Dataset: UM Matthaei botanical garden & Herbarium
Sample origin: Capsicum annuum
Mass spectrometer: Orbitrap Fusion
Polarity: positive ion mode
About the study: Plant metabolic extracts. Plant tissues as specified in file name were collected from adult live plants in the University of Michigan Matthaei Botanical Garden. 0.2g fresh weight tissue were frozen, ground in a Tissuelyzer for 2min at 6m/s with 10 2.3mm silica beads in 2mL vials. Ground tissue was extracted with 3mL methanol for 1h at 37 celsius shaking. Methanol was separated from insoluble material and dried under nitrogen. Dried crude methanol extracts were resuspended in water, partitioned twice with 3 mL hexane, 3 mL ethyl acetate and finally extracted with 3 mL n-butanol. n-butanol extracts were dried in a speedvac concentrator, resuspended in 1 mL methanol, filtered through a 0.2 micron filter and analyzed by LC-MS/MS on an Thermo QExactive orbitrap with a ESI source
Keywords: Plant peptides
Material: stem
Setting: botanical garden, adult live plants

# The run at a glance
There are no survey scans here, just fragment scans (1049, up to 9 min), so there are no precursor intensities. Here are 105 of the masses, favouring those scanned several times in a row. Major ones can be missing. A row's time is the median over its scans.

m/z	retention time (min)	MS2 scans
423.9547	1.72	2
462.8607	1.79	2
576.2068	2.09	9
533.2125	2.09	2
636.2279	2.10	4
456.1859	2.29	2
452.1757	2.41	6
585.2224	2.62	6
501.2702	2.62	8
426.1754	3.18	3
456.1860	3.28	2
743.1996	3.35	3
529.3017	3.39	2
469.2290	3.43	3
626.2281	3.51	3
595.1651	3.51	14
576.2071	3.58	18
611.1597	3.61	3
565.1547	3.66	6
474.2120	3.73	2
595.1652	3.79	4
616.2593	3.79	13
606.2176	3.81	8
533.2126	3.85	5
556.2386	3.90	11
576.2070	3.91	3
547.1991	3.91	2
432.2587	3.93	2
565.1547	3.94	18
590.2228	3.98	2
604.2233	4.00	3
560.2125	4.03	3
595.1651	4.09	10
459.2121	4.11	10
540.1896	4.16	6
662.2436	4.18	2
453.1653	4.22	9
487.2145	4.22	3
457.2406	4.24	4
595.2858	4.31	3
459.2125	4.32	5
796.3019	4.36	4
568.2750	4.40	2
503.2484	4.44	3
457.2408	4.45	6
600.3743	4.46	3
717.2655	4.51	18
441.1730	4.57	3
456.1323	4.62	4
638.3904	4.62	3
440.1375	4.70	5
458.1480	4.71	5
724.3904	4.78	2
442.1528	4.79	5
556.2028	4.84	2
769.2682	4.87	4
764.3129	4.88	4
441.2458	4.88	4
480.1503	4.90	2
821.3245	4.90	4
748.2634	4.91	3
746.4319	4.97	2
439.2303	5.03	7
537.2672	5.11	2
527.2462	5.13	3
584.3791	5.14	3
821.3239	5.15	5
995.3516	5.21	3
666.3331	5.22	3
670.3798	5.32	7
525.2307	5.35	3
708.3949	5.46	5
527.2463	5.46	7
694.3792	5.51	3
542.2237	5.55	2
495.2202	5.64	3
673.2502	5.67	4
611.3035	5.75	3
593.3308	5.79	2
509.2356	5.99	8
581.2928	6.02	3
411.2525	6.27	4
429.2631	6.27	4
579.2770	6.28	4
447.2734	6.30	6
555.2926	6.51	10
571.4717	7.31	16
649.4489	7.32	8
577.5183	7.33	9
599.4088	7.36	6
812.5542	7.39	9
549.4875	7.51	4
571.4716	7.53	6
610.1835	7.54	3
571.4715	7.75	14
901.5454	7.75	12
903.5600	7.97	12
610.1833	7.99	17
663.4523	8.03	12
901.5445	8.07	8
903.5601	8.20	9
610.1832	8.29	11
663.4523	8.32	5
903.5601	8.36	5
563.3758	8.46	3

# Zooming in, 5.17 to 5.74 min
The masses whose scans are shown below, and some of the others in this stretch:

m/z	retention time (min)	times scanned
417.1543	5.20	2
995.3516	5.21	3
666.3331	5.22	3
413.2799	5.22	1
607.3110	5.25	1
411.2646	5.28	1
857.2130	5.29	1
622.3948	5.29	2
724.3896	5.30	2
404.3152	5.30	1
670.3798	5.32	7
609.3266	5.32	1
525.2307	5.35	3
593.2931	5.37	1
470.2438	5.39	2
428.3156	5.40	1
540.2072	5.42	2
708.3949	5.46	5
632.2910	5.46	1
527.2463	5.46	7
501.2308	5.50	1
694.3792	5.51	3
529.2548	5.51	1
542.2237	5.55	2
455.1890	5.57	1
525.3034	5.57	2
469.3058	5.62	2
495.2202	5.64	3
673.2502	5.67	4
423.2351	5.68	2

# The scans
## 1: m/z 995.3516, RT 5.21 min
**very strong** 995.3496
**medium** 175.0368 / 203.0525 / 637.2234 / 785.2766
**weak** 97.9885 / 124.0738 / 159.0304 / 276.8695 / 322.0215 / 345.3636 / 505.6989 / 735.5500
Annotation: C48H60NaO21+; most likely C48H60O21 as [M+Na]+. No structure assigned. This scan alone may not settle the call. Confidence 0.88.
Chance of each structure for C48H60O21 [M+Na]+:
- COc1cc(C(O)C(CO)Oc2c(OC)cc(C3OCC4C(c5cc(OC)c(OC(CO)C(O)c6ccc(OC7OC(CO)C(O)C(O)C7O)c(OC)c6)c(OC)c5)OCC34)cc2OC)ccc1O (in silico) (0.06)
- COc1cc(C(O)C(CO)Oc2c(OC)cc(C3CC4OC(c5cc(OC)c(OC(CO)C(O)c6ccc(OC7OC(CO)C(O)C(O)C7O)c(OC)c6)c(OC)c5)CC4O3)cc2OC)ccc1O (in silico) (0.05)
- none of these (0.89)
Peaks:
- 995.3496 C48H60NaO21+ (precursor)
- 785.2766 C41H46NaO14+
- 637.2234 C32H38NaO12+
- 203.0525 C6H12NaO6+
- 175.0368 C8H8NaO3+

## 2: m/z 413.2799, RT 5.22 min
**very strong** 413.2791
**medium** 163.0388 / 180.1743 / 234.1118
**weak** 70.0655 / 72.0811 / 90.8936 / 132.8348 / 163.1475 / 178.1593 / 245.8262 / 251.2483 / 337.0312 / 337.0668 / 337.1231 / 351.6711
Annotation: Best ion formula, uncertain: C25H37N2O3+. Confidence 0.61.
Peaks:
- 413.2791 C25H37N2O3+ (precursor)
- 251.2483 C16H31N2+
- 234.1118 C13H16NO3+
- 180.1743 C12H22N+
- 178.1593 C12H20N+
- 163.1475 C12H19+
- 163.0388 C9H7O3+
- 72.0811 C4H10N+
- 70.0655 C4H8N+

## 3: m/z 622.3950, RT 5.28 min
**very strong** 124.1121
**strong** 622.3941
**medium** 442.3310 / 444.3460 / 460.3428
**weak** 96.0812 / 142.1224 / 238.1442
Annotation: Formula candidates: C34H56NO9+ 0.65. If C34H56NO9+: assigned ions: 460.3428 C28H46NO4+, 444.3460 C28H46NO3+, 442.3310 C28H44NO3+, 238.1442 C13H20NO3+. Neutral losses: C6H12O6 to 442.3310.

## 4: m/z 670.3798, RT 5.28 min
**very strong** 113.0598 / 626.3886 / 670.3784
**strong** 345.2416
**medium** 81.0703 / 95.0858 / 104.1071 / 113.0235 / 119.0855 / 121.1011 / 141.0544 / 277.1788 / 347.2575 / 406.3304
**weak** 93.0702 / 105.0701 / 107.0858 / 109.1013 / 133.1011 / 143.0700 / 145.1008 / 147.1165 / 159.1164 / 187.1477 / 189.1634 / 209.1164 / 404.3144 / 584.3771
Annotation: Best ion formula, uncertain: C34H56NO12+. This scan alone may not settle the call. Confidence 0.74.
Peaks:
- 670.3784 C34H56NO12+ (precursor)
- 626.3886 C33H56NO10+ (CO2 lost)
- 584.3771 C31H54NO9+ (C3H2O3 lost)
- 406.3304 C25H44NO3+
- 347.2575 C22H35O3+
- 345.2416 C22H33O3+
- 277.1788 C17H25O3+
- 209.1164 C12H17O3+
- 189.1634 C14H21+
- 187.1477 C14H19+
- 159.1164 C12H15+
- 147.1165 C11H15+
- 143.0700 C7H11O3+
- 141.0544 C7H9O3+
- 133.1011 C10H13+
- 121.1011 C9H13+
- 119.0855 C9H11+
- 113.0598 C6H9O2+
- 113.0235 C5H5O3+
- 109.1013 C8H13+
- 107.0858 C8H11+
- 95.0858 C7H11+
- 93.0702 C7H9+
- 81.0703 C6H9+

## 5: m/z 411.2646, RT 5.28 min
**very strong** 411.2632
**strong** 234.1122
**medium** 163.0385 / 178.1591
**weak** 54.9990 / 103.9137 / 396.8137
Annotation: Formula candidates: C25H35N2O3+ 0.19.

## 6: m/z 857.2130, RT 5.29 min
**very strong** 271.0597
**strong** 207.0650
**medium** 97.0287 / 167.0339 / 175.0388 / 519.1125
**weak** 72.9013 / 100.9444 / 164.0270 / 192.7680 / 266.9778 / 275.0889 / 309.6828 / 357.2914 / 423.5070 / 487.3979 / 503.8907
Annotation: Ion formula C40H41O21+; adduct and structure open. Confidence 0.91.
Peaks:
- 519.1125 C24H23O13+
- 271.0597 C15H11O5+
- 207.0650 C11H11O4+
- 175.0388 C10H7O3+
- 167.0339 C8H7O4+
- 97.0287 C5H5O2+

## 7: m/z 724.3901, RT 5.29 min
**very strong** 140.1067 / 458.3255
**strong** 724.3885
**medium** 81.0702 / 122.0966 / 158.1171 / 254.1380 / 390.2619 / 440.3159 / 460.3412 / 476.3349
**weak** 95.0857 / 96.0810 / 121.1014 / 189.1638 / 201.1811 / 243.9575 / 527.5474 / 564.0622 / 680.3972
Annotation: Formula candidates: C37H58NO13+ 0.51. If C37H58NO13+: fragment formulas: 476.3349 C28H46NO5+, 460.3412 C28H46NO4+, 458.3255 C28H44NO4+, 440.3159 C28H42NO3+, 254.1380 C13H20NO4+, 158.1171 C8H16NO2+, 81.0702 C6H9+.

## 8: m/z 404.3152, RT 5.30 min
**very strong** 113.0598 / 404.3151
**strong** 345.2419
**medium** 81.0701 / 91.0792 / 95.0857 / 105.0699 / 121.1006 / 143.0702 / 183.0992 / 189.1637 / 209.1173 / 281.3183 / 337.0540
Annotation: Best ion formula, uncertain: C25H42NO3+. Confidence 0.85.
Peaks:
- 404.3151 C25H42NO3+ (precursor)
- 345.2419 C22H33O3+ (C3H9N lost)
- 209.1173 C12H17O3+
- 189.1637 C14H21+
- 143.0702 C7H11O3+
- 121.1006 C9H13+
- 113.0598 C6H9O2+
- 105.0699 C8H9+
- 95.0857 C7H11+
- 81.0701 C6H9+

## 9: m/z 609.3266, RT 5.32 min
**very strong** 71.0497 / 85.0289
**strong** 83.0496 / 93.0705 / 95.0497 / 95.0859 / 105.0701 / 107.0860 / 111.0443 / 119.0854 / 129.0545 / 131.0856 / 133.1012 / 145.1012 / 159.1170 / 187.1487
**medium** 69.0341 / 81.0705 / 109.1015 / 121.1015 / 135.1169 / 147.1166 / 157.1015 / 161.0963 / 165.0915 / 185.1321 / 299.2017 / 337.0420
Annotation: Ion formula C32H49O11+; adduct and structure open. Confidence 0.99.
Peaks:
- 187.1487 C14H19+
- 185.1321 C14H17+
- 165.0915 C10H13O2+
- 161.0963 C11H13O+
- 159.1170 C12H15+
- 157.1015 C12H13+
- 147.1166 C11H15+
- 145.1012 C11H13+
- 135.1169 C10H15+
- 133.1012 C10H13+
- 131.0856 C10H11+
- 129.0545 C6H9O3+
- 121.1015 C9H13+
- 119.0854 C9H11+
- 111.0443 C6H7O2+
- 109.1015 C8H13+
- 107.0860 C8H11+
- 105.0701 C8H9+
- 95.0859 C7H11+
- 95.0497 C6H7O+
- 93.0705 C7H9+
- 85.0289 C4H5O2+
- 83.0496 C5H7O+
- 81.0705 C6H9+
- 71.0497 C4H7O+
- 69.0341 C4H5O+

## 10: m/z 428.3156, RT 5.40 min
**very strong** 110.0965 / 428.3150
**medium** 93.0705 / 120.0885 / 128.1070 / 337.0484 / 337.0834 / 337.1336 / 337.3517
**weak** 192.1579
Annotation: Best ion formula, uncertain: C27H42NO3+. Confidence 0.85.
Chance of each structure for C27H41NO3 [M+H]+:
- CC1=C2CC3C(CCC4CC(=O)CCC43C)C2CCC2(C1)OC1CCCN(O)C1C2C (0.27)
- CC1=C2CC3C(CCC4CC(=O)CCC43C)C2CCC2(C1)CC1C(CC(C)CN1O)O2 (0.19)
- CC1=C2CC3C(CCC4CC(=O)CCC43C)C2CCC2(C1)OC1CC(C)CNC1C2O (0.08)
- none of these (0.46)
Peaks:
- 428.3150 C27H42NO3+ (precursor)
- 128.1070 C7H14NO+
- 110.0965 C7H12N+
- 93.0705 C7H9+

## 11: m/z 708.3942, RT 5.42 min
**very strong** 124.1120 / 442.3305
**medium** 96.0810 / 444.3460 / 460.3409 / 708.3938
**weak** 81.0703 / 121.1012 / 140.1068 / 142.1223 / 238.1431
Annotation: Best ion formula, uncertain: C37H58NO12+. Confidence 0.54.
Peaks:
- 708.3938 C37H58NO12+ (precursor)
- 460.3409 C28H46NO4+
- 444.3460 C28H46NO3+
- 442.3305 C28H44NO3+
- 238.1431 C13H20NO3+
- 124.1120 C8H14N+
- 96.0810 C6H10N+

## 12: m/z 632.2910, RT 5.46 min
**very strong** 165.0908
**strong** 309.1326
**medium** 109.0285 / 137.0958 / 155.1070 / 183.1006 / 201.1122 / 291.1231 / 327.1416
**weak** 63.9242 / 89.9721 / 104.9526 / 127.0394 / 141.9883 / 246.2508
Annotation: C29H46NO14+; most likely C29H42O14 as [M+NH4]+. No structure assigned. Confidence 0.91.
Peaks:
- 309.1326 C16H21O6+
- 291.1231 C16H19O5+
- 201.1122 C10H17O4+
- 183.1006 C10H15O3+
- 165.0908 C10H13O2+
- 155.1070 C9H15O2+
- 137.0958 C9H13O+
- 127.0394 C6H7O3+
- 109.0285 C6H5O2+

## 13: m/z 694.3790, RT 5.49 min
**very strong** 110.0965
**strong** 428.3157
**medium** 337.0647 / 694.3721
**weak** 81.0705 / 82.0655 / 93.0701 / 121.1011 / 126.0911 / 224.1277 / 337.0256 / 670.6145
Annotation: Formula candidates: C36H56NO12+ 0.69. If C36H56NO12+: assigned ions: 428.3157 C27H42NO3+, 224.1277 C12H18NO3+, 93.0701 C7H9+.

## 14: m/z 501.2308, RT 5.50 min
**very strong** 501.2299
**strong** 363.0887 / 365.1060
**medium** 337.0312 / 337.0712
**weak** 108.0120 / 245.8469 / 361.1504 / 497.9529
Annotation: Best ion formula, uncertain: C22H38NaO11+. This scan alone may not settle the call. Confidence 0.87.
Peaks:
- 501.2299 C22H38NaO11+ (precursor)
- 365.1060 C12H22NaO11+
- 363.0887 C12H20NaO11+

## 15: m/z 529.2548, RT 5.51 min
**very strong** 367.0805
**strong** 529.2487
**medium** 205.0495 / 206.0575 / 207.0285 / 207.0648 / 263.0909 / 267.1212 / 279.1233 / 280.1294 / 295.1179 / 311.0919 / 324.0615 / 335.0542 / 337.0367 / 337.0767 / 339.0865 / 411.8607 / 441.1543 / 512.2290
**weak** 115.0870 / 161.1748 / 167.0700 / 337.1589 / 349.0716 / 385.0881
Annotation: Formula candidates: C28H37N2O8+ 0.31.

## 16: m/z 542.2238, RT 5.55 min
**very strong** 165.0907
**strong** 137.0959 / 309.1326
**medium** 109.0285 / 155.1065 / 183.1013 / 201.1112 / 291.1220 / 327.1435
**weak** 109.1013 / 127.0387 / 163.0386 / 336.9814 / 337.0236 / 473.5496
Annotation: C25H36NO12+; most likely C25H32O12 as [M+NH4]+. No structure assigned. Confidence 0.97.
Peaks:
- 327.1435 C16H23O7+
- 309.1326 C16H21O6+
- 291.1220 C16H19O5+
- 201.1112 C10H17O4+
- 183.1013 C10H15O3+
- 165.0907 C10H13O2+
- 163.0386 C9H7O3+
- 155.1065 C9H15O2+
- 137.0959 C9H13O+
- 127.0387 C6H7O3+
- 109.0285 C6H5O2+

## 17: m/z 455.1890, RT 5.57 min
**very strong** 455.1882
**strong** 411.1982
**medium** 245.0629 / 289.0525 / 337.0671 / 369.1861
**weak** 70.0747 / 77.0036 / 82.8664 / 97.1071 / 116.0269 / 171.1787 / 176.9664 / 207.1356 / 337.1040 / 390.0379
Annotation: C20H32NaO10+; most likely C20H32O10 as [M+Na]+. No structure assigned. This scan alone may not settle the call. Confidence 0.89.
Peaks:
- 455.1882 C20H32NaO10+ (precursor)
- 411.1982 C19H32NaO8+ (CO2 lost)
- 289.0525 C9H14NaO9+
- 245.0629 C8H14NaO7+
- 207.1356 C11H20NaO2+
- 176.9664 C4HO8+

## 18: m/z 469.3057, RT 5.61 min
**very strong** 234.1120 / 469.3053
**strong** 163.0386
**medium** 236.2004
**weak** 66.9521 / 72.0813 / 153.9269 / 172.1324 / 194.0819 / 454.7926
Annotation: Best ion formula, uncertain: C28H41N2O4+. Confidence 0.73.
Peaks:
- 469.3053 C28H41N2O4+ (precursor)
- 236.2004 C15H26NO+
- 234.1120 C13H16NO3+
- 163.0386 C9H7O3+
- 72.0813 C4H10N+

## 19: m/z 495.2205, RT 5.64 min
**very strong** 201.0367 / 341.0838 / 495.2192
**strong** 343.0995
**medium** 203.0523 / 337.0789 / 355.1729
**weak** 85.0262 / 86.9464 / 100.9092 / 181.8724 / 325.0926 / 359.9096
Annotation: Best ion formula, uncertain: C23H36NaO10+. Confidence 0.52.
Peaks:
- 495.2192 C23H36NaO10+ (precursor)
- 355.1729 C16H28NaO7+
- 343.0995 C13H20NaO9+
- 341.0838 C13H18NaO9+
- 325.0926 C15H17O8+
- 203.0523 C6H12NaO6+
- 201.0367 C6H10NaO6+

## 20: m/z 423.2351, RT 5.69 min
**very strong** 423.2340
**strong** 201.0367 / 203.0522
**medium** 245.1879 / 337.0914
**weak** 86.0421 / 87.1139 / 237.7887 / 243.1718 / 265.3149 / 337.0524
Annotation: C21H36NaO7+; most likely C21H36O7 as [M+Na]+. No structure assigned. Confidence 0.95.
Peaks:
- 423.2340 C21H36NaO7+ (precursor)
- 245.1879 C15H26NaO+
- 243.1718 C15H24NaO+
- 203.0522 C6H12NaO6+
- 201.0367 C6H10NaO6+

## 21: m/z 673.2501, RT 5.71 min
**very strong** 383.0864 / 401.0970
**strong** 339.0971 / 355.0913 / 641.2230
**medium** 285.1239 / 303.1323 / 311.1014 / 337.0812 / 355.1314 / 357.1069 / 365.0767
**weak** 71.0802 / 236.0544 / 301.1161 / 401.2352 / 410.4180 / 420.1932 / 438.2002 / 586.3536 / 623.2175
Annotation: C35H37N4O10+; most likely C35H36N4O10 as [M+H]+. No structure assigned. Confidence 0.87. Likely class: Tetrapyrroles and derivatives.
Peaks:
- 641.2230 C34H33N4O9+ (CH4O lost)
- 401.0970 C19H17N2O8+
- 383.0864 C19H15N2O7+
- 365.0767 C19H13N2O6+
- 357.1069 C18H17N2O6+
- 355.0913 C18H15N2O6+
- 339.0971 C18H15N2O5+
- 337.0812 C18H13N2O5+
- 311.1014 C17H15N2O4+
- 285.1239 C16H17N2O3+
- 236.0544 C11H10NO5+

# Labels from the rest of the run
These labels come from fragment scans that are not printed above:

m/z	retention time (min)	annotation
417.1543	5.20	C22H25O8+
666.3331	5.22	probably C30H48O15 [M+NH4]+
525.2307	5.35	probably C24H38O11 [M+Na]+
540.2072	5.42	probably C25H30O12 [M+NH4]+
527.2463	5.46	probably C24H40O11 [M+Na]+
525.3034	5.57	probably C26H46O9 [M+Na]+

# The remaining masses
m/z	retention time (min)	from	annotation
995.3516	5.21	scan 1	probably C48H60O21 [M+Na]+
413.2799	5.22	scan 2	tentatively C25H37N2O3+
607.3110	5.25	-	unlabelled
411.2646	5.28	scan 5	unlabelled
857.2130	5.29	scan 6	C40H41O21+
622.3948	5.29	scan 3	unlabelled
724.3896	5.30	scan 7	unlabelled
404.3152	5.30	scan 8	tentatively C25H42NO3+
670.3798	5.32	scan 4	tentatively C34H56NO12+
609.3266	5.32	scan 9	C32H49O11+
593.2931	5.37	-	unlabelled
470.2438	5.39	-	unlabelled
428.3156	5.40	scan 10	tentatively C27H42NO3+
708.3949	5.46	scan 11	tentatively C37H58NO12+
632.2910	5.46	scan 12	probably C29H42O14 [M+NH4]+
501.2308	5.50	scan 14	tentatively C22H38NaO11+
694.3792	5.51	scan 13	unlabelled
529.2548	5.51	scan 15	unlabelled
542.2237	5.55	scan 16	probably C25H32O12 [M+NH4]+
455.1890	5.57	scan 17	probably C20H32O10 [M+Na]+
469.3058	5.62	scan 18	tentatively C28H41N2O4+
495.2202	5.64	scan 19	tentatively C23H36NaO10+
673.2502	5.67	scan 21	probably C35H36N4O10 [M+H]+
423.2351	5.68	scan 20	probably C21H36O7 [M+Na]+